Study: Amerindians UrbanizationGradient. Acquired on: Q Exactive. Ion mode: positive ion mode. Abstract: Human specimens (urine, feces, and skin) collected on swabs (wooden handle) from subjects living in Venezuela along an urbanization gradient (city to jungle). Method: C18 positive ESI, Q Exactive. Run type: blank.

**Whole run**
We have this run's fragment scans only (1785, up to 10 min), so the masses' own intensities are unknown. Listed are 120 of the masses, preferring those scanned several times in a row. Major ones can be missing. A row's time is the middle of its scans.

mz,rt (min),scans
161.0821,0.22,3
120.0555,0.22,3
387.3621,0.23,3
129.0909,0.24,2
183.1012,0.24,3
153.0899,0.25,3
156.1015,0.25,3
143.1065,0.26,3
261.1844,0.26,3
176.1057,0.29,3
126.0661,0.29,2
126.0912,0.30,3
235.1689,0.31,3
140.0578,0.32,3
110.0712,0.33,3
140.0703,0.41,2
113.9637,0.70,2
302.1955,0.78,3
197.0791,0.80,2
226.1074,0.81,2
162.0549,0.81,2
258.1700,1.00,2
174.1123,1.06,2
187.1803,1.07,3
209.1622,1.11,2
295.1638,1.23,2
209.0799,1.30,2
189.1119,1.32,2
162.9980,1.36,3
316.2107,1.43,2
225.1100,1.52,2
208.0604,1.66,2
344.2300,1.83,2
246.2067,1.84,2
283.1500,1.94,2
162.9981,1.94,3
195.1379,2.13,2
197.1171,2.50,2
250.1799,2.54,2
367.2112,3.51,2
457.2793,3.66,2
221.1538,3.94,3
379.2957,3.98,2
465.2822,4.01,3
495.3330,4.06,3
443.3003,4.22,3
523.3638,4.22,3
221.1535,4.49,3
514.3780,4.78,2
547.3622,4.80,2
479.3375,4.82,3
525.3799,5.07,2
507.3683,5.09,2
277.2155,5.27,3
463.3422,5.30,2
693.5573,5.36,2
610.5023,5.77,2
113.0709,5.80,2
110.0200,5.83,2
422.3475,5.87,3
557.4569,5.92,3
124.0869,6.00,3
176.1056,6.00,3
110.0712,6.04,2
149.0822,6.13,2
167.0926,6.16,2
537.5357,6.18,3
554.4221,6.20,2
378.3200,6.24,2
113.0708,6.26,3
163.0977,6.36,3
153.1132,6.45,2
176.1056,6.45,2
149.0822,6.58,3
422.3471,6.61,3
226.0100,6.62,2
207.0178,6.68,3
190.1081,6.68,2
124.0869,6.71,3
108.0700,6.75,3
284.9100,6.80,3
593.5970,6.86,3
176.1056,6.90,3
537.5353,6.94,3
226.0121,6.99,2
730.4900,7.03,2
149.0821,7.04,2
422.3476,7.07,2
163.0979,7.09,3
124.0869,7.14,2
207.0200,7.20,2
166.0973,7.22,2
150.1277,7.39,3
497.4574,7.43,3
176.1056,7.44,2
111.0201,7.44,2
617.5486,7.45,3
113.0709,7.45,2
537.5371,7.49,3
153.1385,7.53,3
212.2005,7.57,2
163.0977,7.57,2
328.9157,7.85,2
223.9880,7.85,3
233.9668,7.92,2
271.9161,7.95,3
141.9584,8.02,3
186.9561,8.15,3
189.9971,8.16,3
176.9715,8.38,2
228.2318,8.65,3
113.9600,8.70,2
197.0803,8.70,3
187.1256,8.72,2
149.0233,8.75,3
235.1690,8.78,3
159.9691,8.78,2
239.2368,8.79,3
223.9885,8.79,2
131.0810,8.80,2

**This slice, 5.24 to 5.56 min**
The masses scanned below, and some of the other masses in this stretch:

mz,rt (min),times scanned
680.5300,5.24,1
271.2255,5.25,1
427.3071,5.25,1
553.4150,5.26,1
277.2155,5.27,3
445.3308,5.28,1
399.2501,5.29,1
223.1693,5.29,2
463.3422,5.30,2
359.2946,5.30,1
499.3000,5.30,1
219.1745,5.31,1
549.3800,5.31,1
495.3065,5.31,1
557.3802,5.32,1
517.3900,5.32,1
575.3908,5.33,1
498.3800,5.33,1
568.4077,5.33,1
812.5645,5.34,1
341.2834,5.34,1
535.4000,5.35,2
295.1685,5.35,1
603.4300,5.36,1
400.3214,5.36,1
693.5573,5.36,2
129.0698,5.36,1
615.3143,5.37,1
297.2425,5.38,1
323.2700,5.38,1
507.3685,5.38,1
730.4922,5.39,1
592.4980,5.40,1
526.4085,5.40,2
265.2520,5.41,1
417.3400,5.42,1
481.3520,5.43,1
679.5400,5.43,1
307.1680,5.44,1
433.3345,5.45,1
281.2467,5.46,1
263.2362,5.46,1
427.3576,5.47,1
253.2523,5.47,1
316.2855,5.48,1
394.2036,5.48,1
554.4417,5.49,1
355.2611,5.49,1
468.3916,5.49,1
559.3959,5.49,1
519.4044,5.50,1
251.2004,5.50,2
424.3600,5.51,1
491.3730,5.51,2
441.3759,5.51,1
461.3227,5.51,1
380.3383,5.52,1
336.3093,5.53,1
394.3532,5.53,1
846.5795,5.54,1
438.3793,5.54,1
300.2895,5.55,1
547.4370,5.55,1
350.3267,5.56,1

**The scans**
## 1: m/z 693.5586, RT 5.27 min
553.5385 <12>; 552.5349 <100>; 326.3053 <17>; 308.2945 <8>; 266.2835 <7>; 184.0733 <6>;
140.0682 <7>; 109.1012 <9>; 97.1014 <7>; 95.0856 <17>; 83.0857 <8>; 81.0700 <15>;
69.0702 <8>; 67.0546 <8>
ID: Ion formula C37H78N2O7P+; adduct and structure open. Confidence 0.97. Likely class: Organic phosphoric acids and derivatives.
Fragment ions: 67.0546: C5H7+; 69.0702: C5H9+; 81.0700: C6H9+; 83.0857: C6H11+; 95.0856: C7H11+; 97.1014: C7H13+; 109.1012: C8H13+; 184.0733: C5H15NO4P+; 266.2835: C18H36N+; 308.2945: C20H38NO+; 326.3053: C20H40NO2+; 552.5349: C35H70NO3+

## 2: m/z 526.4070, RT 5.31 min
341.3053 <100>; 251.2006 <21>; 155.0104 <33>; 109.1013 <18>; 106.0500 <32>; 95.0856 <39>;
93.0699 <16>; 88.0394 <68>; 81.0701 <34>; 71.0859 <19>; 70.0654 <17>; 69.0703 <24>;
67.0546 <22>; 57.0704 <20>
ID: Low-mass fragments fit 109.1013 C8H13+, 106.0500 C3H8NO3+, 95.0856 C7H11+, 93.0699 C7H9+, 88.0394 C3H6NO2+, 81.0701 C6H9+, 71.0859 C5H11+, 70.0654 C4H8N+, 69.0703 C5H9+, 67.0546 C5H7+, 57.0704 C4H9+. Formula candidates: C30H56NO6+, score 0.20. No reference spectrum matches.

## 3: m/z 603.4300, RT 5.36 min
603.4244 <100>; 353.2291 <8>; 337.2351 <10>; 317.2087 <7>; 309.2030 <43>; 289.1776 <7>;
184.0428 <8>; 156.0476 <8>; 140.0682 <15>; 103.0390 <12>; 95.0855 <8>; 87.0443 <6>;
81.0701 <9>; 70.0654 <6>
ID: Low-mass fragments fit 103.0390 C4H7O3+, 95.0855 C7H11+, 87.0443 C4H7O2+, 81.0701 C6H9+, 70.0654 C4H8N+. Formula: undetermined. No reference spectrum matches.

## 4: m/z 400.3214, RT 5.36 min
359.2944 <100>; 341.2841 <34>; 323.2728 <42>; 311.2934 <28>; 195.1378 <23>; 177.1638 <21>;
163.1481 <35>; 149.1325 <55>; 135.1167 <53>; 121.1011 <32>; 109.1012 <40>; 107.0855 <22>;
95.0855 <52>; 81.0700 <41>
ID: Ion formula C26H42NO2+; adduct and structure open. Confidence 0.97. Likely class: Steroids and steroid derivatives.
Fragment ions: 81.0700: C6H9+; 95.0855: C7H11+; 107.0855: C8H11+; 109.1012: C8H13+; 121.1011: C9H13+; 135.1167: C10H15+; 149.1325: C11H17+; 163.1481: C12H19+; 177.1638: C13H21+; 195.1378: C12H19O2+; 311.2934: C20H39O2+; 323.2728: C24H35+; 341.2841: C24H37O+; 359.2944: C24H39O2+

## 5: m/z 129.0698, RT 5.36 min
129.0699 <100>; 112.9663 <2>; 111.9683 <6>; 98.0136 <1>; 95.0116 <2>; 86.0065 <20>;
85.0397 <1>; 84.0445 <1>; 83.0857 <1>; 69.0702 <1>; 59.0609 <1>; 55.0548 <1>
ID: Tentative composition C10H9+.

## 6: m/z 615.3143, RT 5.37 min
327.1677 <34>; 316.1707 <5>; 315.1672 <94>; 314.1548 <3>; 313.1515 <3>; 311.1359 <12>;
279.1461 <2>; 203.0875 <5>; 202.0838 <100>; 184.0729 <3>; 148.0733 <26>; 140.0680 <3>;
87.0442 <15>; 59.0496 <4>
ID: C33H44N4NaO6+; most likely C33H44N4O6 as [M+Na]+. No structure assigned. Confidence 0.96. Likely class: Tetrapyrroles and derivatives.
Possible structures for C33H44N4O6 [M+Na]+ (probability): C=CC1=C(C)C(Cc2[nH]c(CC3=C(CCC(=O)O)C(C)C(=CC4NC(=O)C(C)C4CC)N3)c(CCC(=O)O)c2C)NC1=O: 0.14; other: 0.86
Fragment ions: 87.0442: C4H7O2+; 148.0733: C7H11NNaO+; 202.0838: C10H13NNaO2+

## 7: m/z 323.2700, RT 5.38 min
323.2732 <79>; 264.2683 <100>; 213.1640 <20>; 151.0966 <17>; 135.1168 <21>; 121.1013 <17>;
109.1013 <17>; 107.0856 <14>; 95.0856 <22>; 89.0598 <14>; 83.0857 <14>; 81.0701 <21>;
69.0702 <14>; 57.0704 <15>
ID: Low-mass fragments fit 135.1168 C10H15+, 121.1013 C9H13+, 109.1013 C8H13+, 107.0856 C8H11+, 95.0856 C7H11+, 89.0598 C4H9O2+, 83.0857 C6H11+, 81.0701 C6H9+, 69.0702 C5H9+, 57.0704 C4H9+. Formula candidates: C19H35N2O2+, score 0.23. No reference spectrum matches.

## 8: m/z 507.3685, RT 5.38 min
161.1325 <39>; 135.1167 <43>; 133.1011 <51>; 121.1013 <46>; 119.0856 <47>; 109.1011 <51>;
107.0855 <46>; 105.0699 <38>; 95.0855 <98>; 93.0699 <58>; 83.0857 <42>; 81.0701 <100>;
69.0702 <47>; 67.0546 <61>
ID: Ion formula C30H51O6+; adduct and structure open. Confidence 1.00.
Fragment ions: 67.0546: C5H7+; 69.0702: C5H9+; 81.0701: C6H9+; 83.0857: C6H11+; 93.0699: C7H9+; 95.0855: C7H11+; 105.0699: C8H9+; 107.0855: C8H11+; 109.1011: C8H13+; 119.0856: C9H11+; 121.1013: C9H13+; 133.1011: C10H13+; 135.1167: C10H15+; 161.1325: C12H17+

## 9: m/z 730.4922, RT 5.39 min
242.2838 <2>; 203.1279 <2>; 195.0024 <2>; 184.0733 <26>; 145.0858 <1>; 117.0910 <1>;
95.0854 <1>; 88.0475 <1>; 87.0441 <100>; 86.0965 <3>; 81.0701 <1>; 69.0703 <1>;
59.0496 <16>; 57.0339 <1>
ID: Low-mass fragments fit 87.0441 C4H7O2+, 59.0496 C3H7O+. Formula candidates: C39H72NO9S+, score 0.24. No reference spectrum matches.

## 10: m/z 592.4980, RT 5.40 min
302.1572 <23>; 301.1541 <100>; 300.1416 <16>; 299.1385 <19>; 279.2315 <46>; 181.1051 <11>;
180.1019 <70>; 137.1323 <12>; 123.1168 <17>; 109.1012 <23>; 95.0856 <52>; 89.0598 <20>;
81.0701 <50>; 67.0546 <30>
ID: Low-mass fragments fit 137.1323 C10H17+, 123.1168 C9H15+, 109.1012 C8H13+, 95.0856 C7H11+, 89.0598 C4H9O2+, 81.0701 C6H9+, 67.0546 C5H7+. Formula: undetermined. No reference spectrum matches.

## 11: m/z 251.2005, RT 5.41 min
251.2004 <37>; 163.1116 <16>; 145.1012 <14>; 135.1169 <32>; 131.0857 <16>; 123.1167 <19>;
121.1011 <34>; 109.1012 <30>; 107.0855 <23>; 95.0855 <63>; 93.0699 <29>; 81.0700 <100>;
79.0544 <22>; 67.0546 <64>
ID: Ion formula C16H27O2+; adduct and structure open. Confidence 1.00. Likely class: Fatty Acyls.
Fragment ions: 67.0546: C5H7+; 79.0544: C6H7+; 81.0700: C6H9+; 93.0699: C7H9+; 95.0855: C7H11+; 107.0855: C8H11+; 109.1012: C8H13+; 121.1011: C9H13+; 123.1167: C9H15+; 131.0857: C10H11+; 135.1169: C10H15+; 163.1116: C11H15O+; 251.2004: precursor

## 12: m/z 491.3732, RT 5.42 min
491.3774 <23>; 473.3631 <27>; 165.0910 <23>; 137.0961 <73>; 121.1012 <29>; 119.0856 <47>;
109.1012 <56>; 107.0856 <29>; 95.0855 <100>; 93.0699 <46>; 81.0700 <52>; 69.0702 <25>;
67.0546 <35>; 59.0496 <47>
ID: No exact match. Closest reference: Panaxatriol, CC1(C)CCCC(C)(C2CCC3(C)C2C(O)CC2C4(C)CCC(O)C(C)(C)C4C(O)CC23C)O1 ([M+H]+ 477.3938), shifted by +13.9793 (+O -H2). (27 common, 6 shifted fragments) So [M+H]+ of C30H50O5. The formula is firmer than the structure.
Fragment ions: 67.0546: C5H7+; 69.0702: C5H9+; 81.0700: C6H9+; 93.0699: C7H9+; 95.0855: C7H11+; 107.0856: C8H11+; 109.1012: C8H13+; 119.0856: C9H11+; 121.1012: C9H13+; 137.0961: C9H13O+; 165.0910: C10H13O2+; 473.3631: C30H49O4+; 491.3774: precursor

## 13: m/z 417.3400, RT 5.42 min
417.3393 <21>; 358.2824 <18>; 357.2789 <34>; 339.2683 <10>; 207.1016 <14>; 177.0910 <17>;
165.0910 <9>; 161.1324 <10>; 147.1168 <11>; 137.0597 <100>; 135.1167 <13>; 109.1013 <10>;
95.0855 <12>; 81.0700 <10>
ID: Low-mass fragments fit 161.1324 C12H17+, 147.1168 C11H15+, 135.1167 C10H15+, 109.1013 C8H13+, 95.0855 C7H11+, 81.0700 C6H9+. Formula: undetermined. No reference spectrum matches.

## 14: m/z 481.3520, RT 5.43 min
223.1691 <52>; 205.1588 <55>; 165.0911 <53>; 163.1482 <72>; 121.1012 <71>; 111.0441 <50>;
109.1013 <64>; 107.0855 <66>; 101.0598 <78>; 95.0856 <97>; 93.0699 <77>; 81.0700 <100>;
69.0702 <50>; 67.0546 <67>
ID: Tentative composition C28H49O6+. Confidence 0.89.
Fragment ions: 67.0546: C5H7+; 69.0702: C5H9+; 81.0700: C6H9+; 93.0699: C7H9+; 95.0856: C7H11+; 101.0598: C5H9O2+; 107.0855: C8H11+; 109.1013: C8H13+; 111.0441: C6H7O2+; 121.1012: C9H13+; 163.1482: C12H19+; 165.0911: C10H13O2+; 205.1588: C14H21O+; 223.1691: C14H23O2+

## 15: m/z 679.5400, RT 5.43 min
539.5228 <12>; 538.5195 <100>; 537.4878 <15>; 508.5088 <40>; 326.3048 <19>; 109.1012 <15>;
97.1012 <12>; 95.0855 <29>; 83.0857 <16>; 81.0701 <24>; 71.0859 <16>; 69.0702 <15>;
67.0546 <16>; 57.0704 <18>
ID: Probably PE-Cer 34:0;O3, C36H75N2O7P, as [M+H]+. Confidence 0.89.
Fragment ions: 57.0704: C4H9+; 67.0546: C5H7+; 69.0702: C5H9+; 71.0859: C5H11+; 81.0701: C6H9+; 83.0857: C6H11+; 95.0855: C7H11+; 97.1012: C7H13+; 109.1012: C8H13+; 326.3048: C20H40NO2+; 508.5088: C33H66NO2+; 538.5195: C34H68NO3+

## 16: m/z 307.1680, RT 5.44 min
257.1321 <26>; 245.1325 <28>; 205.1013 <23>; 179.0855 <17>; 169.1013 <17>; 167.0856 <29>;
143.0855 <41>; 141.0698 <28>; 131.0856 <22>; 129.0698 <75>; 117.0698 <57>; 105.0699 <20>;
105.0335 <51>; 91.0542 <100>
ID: C21H23O2+; most likely C21H22O2 as [M+H]+. No structure assigned. Confidence 0.75.
Fragment ions: 91.0542: C7H7+; 105.0335: C7H5O+; 105.0699: C8H9+; 117.0698: C9H9+; 129.0698: C10H9+; 131.0856: C10H11+; 141.0698: C11H9+; 143.0855: C11H11+; 167.0856: C13H11+; 169.1013: C13H13+; 179.0855: C14H11+; 205.1013: C16H13+; 245.1325: C19H17+; 257.1321: C20H17+

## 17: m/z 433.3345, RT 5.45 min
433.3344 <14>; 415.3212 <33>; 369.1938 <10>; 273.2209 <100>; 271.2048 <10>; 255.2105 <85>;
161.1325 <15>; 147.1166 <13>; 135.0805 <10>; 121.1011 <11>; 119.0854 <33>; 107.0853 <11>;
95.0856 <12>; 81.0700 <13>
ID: [M+H]+ of C27H44O4; a weak lead is Barbourgenin, CC1C2C(CC3C4CCC5CC(O)CCC5(C)C4CCC32C)OC12CCC(CO)CO2 or something close to it. Confidence 0.50.
Fragment ions: 81.0700: C6H9+; 95.0856: C7H11+; 107.0853: C8H11+; 119.0854: C9H11+; 121.1011: C9H13+; 135.0805: C9H11O+; 147.1166: C11H15+; 161.1325: C12H17+; 255.2105: C19H27+; 271.2048: C19H27O+; 273.2209: C19H29O+; 415.3212: C27H43O3+; 433.3344: precursor

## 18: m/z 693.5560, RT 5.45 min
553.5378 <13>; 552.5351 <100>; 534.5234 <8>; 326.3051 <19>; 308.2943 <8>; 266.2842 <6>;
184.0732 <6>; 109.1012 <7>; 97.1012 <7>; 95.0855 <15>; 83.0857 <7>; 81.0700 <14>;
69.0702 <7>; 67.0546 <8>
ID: Ion formula C37H78N2O7P+; adduct and structure open. Confidence 0.97. Likely class: Organic phosphoric acids and derivatives.
Fragment ions: 67.0546: C5H7+; 69.0702: C5H9+; 81.0700: C6H9+; 83.0857: C6H11+; 95.0855: C7H11+; 97.1012: C7H13+; 109.1012: C8H13+; 184.0732: C5H15NO4P+; 266.2842: C18H36N+; 308.2943: C20H38NO+; 326.3051: C20H40NO2+; 534.5234: C35H68NO2+; 552.5351: C35H70NO3+

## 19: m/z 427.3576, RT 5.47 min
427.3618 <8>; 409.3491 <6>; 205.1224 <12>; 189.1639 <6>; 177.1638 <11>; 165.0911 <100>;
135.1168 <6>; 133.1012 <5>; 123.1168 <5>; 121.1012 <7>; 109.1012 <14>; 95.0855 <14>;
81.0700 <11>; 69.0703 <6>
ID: Tentative composition C29H47O2+. Confidence 0.75. Likely class: Prenol lipids.
Fragment ions: 69.0703: C5H9+; 81.0700: C6H9+; 95.0855: C7H11+; 109.1012: C8H13+; 121.1012: C9H13+; 123.1168: C9H15+; 133.1012: C10H13+; 135.1168: C10H15+; 165.0911: C10H13O2+; 177.1638: C13H21+; 189.1639: C14H21+; 205.1224: C13H17O2+; 409.3491: C29H45O+; 427.3618: precursor

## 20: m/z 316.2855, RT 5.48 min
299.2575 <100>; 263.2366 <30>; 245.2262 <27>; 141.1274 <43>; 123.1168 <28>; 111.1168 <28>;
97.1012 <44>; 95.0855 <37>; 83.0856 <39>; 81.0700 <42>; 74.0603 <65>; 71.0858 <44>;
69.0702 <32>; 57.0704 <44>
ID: Ion formula C18H38NO3+; adduct and structure open. Confidence 1.00. Likely class: Fatty Acyls.
Fragment ions: 57.0704: C4H9+; 69.0702: C5H9+; 71.0858: C5H11+; 81.0700: C6H9+; 83.0856: C6H11+; 95.0855: C7H11+; 97.1012: C7H13+; 111.1168: C8H15+; 123.1168: C9H15+; 141.1274: C9H17O+; 245.2262: C18H29+; 263.2366: C18H31O+; 299.2575: C18H35O3+

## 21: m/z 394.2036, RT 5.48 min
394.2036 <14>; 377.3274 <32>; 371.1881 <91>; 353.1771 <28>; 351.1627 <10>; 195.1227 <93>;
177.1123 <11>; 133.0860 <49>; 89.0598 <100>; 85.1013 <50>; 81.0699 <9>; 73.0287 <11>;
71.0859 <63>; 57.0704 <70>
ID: Low-mass fragments fit 89.0598 C4H9O2+, 85.1013 C6H13+, 81.0699 C6H9+, 73.0287 C3H5O2+, 71.0859 C5H11+, 57.0704 C4H9+. Formula: undetermined. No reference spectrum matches.

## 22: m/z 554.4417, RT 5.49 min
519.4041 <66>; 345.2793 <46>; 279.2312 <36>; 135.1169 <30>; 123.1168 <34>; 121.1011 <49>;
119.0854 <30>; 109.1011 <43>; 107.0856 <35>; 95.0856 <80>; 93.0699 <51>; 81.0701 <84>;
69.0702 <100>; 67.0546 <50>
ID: C32H60NO6+; most likely C32H56O6 as [M+NH4]+. No structure assigned. Confidence 0.89.
Fragment ions: 67.0546: C5H7+; 69.0702: C5H9+; 81.0701: C6H9+; 93.0699: C7H9+; 95.0856: C7H11+; 107.0856: C8H11+; 109.1011: C8H13+; 119.0854: C9H11+; 121.1011: C9H13+; 123.1168: C9H15+; 135.1169: C10H15+; 279.2312: C18H31O2+; 519.4041: C32H55O5+

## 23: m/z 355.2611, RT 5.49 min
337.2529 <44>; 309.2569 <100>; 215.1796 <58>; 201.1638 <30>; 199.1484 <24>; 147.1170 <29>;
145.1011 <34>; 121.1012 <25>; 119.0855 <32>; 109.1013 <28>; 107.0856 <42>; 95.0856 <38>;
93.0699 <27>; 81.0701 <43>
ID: Ion formula C24H35O2+; adduct and structure open. Confidence 1.00. Likely class: Steroids and steroid derivatives.
Fragment ions: 81.0701: C6H9+; 93.0699: C7H9+; 95.0856: C7H11+; 107.0856: C8H11+; 109.1013: C8H13+; 119.0855: C9H11+; 121.1012: C9H13+; 145.1011: C11H13+; 147.1170: C11H15+; 199.1484: C15H19+; 201.1638: C15H21+; 215.1796: C16H23+; 309.2569: C23H33+; 337.2529: C24H33O+

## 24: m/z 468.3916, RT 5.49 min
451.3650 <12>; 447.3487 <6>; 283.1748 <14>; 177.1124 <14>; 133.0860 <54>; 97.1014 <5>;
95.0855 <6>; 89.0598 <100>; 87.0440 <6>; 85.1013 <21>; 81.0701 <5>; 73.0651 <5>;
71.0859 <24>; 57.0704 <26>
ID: [M+NH4]+ of C24H50O7; a weak lead is Hexaethylene glycol monododecyl ether, CCCCCCCCCCCCOCCOCCOCCOCCOCCOCCO or something close to it. Confidence 0.56. Likely class: Organooxygen compounds.
Fragment ions: 57.0704: C4H9+; 71.0859: C5H11+; 73.0651: C4H9O+; 81.0701: C6H9+; 85.1013: C6H13+; 87.0440: C4H7O2+; 95.0855: C7H11+; 97.1014: C7H13+; 283.1748: C12H27O7+; 451.3650: C24H51O7+

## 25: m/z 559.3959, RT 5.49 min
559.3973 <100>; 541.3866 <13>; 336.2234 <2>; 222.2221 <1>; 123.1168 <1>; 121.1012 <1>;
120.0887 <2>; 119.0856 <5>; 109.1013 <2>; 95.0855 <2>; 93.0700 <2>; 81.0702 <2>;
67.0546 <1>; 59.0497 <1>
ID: Comes out with scan 22, and the two masses fit one molecule, C32H56O6, as [M+NH4]+ there and [M+Na]+ here. That would make the ion C32H56NaO6+.
Fragment ions: 59.0497: C3H7O+; 67.0546: C5H7+; 81.0702: C6H9+; 93.0700: C7H9+; 95.0855: C7H11+; 109.1013: C8H13+; 119.0856: C9H11+; 121.1012: C9H13+; 123.1168: C9H15+; 541.3866: C32H54NaO5+; 559.3973: precursor

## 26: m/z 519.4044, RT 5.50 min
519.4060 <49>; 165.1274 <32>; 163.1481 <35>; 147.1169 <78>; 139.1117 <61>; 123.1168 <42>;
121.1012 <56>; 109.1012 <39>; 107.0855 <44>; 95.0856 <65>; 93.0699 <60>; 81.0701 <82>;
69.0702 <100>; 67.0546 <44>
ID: Comes out with scan 22, and together they fit one molecule, C32H56O6, as [M+NH4]+ there and [M+H-H2O]+ here. That would make the ion C32H55O5+.
Fragment ions: 67.0546: C5H7+; 69.0702: C5H9+; 81.0701: C6H9+; 93.0699: C7H9+; 95.0856: C7H11+; 107.0855: C8H11+; 109.1012: C8H13+; 121.1012: C9H13+; 123.1168: C9H15+; 139.1117: C9H15O+; 147.1169: C11H15+; 163.1481: C12H19+; 165.1274: C11H17O+; 519.4060: precursor

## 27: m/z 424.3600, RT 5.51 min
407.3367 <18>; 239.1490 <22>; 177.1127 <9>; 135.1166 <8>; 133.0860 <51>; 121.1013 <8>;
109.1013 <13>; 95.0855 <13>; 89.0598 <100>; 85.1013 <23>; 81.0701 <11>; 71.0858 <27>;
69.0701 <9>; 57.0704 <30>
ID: [M+NH4]+ of C22H46O6; a weak lead is Laureth-5, CCCCCCCCCCCCOCCOCCOCCOCCOCCO or something close to it. Confidence 0.66. Likely class: Organooxygen compounds.
Fragment ions: 57.0704: C4H9+; 69.0701: C5H9+; 71.0858: C5H11+; 81.0701: C6H9+; 85.1013: C6H13+; 95.0855: C7H11+; 109.1013: C8H13+; 121.1013: C9H13+; 135.1166: C10H15+; 239.1490: C10H23O6+; 407.3367: C22H47O6+

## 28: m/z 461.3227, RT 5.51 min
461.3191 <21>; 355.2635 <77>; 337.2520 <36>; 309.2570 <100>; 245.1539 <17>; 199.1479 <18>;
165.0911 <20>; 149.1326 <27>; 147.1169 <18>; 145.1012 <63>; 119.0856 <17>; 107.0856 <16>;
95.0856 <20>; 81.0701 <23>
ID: C28H45O5+; most likely C28H44O5 as [M+H]+. No structure assigned. Confidence 0.82. Likely class: Steroids and steroid derivatives.
Possible structures (probability): CC(CCC(=O)OCCOCCO)C1CCC2C3CCC4CC(O)CCC4(C)C3CC(=O)C12C as [M+H-H2O]+ (in silico): 0.12; CCOC(=O)C1CCC2(C)C(CCC3C2CC(=O)C2(C)C(C(C)CCC(=O)OC)CCC32)C1 as [M+H]+: 0.10; CC(CCC(=O)OCC=CCO)C1CCC2C3CCC4CC(O)CCC4(C)C3CC(=O)C12C as [M+H]+: 0.09; CCOC(=O)CCC(C)C1CCC2C3CCC4CC(OC(C)=O)CCC4(C)C3CC(=O)C12C as [M+H]+: 0.03; other: 0.66
Fragment ions: 81.0701: C6H9+; 95.0856: C7H11+; 107.0856: C8H11+; 119.0856: C9H11+; 145.1012: C11H13+; 147.1169: C11H15+; 149.1326: C11H17+; 165.0911: C10H13O2+; 199.1479: C15H19+; 245.1539: C16H21O2+; 309.2570: C23H33+; 355.2635: C24H35O2+

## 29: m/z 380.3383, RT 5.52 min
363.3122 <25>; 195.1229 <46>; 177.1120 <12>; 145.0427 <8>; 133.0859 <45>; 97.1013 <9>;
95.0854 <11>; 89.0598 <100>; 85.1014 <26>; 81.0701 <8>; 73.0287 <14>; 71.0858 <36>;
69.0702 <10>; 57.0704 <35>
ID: Likely 3,6,9,12-Tetraoxatetracosan-1-ol, CCCCCCCCCCCCOCCOCCOCCOCCO or a close isomer (C20H42O5, [M+NH4]+). Confidence 0.77. Likely class: Organooxygen compounds.
Fragment ions: 57.0704: C4H9+; 69.0702: C5H9+; 71.0858: C5H11+; 73.0287: C3H5O2+; 81.0701: C6H9+; 85.1014: C6H13+; 95.0854: C7H11+; 97.1013: C7H13+; 195.1229: C8H19O5+; 363.3122: C20H43O5+

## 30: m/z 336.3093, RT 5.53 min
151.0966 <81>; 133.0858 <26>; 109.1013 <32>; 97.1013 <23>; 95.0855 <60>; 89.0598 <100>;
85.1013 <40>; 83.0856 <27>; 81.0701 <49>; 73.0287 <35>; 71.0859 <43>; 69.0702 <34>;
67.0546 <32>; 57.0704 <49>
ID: Likely Triethylene Glycol Monododecyl Ether, CCCCCCCCCCCCOCCOCCOCCO or a close isomer (C18H38O4, [M+NH4]+). Confidence 0.72.
Possible structures for C18H38O4 [M+NH4]+ (probability): Triethylene Glycol Monododecyl Ether, CCCCCCCCCCCCOCCOCCOCCO: 0.44; other: 0.56
Fragment ions: 57.0704: C4H9+; 67.0546: C5H7+; 69.0702: C5H9+; 71.0859: C5H11+; 73.0287: C3H5O2+; 81.0701: C6H9+; 83.0856: C6H11+; 85.1013: C6H13+; 95.0855: C7H11+; 97.1013: C7H13+; 109.1013: C8H13+; 151.0966: C6H15O4+

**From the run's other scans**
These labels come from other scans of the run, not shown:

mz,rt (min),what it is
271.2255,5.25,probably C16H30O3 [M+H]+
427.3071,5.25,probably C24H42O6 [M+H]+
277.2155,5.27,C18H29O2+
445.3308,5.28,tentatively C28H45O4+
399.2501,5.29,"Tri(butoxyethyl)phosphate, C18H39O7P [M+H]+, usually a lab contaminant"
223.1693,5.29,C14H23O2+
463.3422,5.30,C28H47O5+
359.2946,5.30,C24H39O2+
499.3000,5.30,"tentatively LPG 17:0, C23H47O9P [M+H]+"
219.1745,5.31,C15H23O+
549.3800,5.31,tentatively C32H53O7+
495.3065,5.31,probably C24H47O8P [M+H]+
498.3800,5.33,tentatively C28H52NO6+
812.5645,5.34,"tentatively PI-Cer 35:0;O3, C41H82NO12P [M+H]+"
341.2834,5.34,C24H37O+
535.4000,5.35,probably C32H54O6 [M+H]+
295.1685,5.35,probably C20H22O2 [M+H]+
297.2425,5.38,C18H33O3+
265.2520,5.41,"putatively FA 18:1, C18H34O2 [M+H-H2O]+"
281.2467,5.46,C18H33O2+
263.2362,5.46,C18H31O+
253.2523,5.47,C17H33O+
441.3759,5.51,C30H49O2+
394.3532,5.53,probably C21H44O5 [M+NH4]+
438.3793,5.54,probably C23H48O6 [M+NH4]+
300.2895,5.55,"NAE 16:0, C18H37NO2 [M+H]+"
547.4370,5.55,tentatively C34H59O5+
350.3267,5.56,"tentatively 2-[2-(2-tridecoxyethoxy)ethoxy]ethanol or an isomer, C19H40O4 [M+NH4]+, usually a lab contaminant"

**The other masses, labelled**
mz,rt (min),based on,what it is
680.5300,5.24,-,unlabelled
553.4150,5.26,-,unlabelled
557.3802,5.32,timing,probably [M+Na]+ of the molecule that gives 535.4000 (C32H54O6)
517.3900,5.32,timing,probably [M+H-H2O]+ of the molecule that gives 535.4000 (C32H54O6)
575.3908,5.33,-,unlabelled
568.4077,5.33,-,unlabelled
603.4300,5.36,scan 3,unlabelled
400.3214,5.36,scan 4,C26H42NO2+
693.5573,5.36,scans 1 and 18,C37H78N2O7P+
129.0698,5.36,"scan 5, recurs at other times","tentatively C10H9+ (perhaps background, or a peak's tail)"
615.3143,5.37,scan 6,probably C33H44N4O6 [M+Na]+
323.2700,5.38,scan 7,unlabelled
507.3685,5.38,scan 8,C30H51O6+
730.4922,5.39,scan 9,unlabelled
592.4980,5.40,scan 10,unlabelled
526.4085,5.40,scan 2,unlabelled
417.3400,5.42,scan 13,unlabelled
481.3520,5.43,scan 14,tentatively C28H49O6+
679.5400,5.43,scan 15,"likely PE-Cer 34:0;O3, C36H75N2O7P [M+H]+"
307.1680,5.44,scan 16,probably C21H22O2 [M+H]+
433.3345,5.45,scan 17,"tentatively Barbourgenin or an isomer, C27H44O4 [M+H]+"
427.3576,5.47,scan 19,tentatively C29H47O2+
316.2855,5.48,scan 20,C18H38NO3+
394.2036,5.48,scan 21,unlabelled
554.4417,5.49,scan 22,probably C32H56O6 [M+NH4]+
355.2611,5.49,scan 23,C24H35O2+
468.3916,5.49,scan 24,"tentatively Hexaethylene glycol monododecyl ether or an isomer, C24H50O7 [M+NH4]+, usually a lab contaminant"
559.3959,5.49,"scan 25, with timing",probably [M+Na]+ of the molecule that gives 554.4417 (C32H56O6)
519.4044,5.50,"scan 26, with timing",probably [M+H-H2O]+ of the molecule that gives 554.4417 (C32H56O6)
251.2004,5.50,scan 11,C16H27O2+
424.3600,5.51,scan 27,"tentatively Laureth-5 or an isomer, C22H46O6 [M+NH4]+, usually a lab contaminant"
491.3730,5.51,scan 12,probably C30H50O5 [M+H]+
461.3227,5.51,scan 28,probably C28H44O5 [M+H]+
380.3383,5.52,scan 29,"likely 3,6,9,12-Tetraoxatetracosan-1-ol or an isomer, C20H42O5 [M+NH4]+, usually a lab contaminant"
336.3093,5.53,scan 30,"likely Triethylene Glycol Monododecyl Ether or an isomer, C18H38O4 [M+NH4]+, usually a lab contaminant"
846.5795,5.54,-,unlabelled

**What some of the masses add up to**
- At 5.35 min, 3 masses probably come from one molecule, C32H54O6: 535.4000 [M+H]+, 557.3802 [M+Na]+ and 517.3900 [M+H-H2O]+.
- At 5.49 min, 3 masses probably come from one molecule, C32H56O6: 554.4417 [M+NH4]+, 559.3959 [M+Na]+ and 519.4044 [M+H-H2O]+.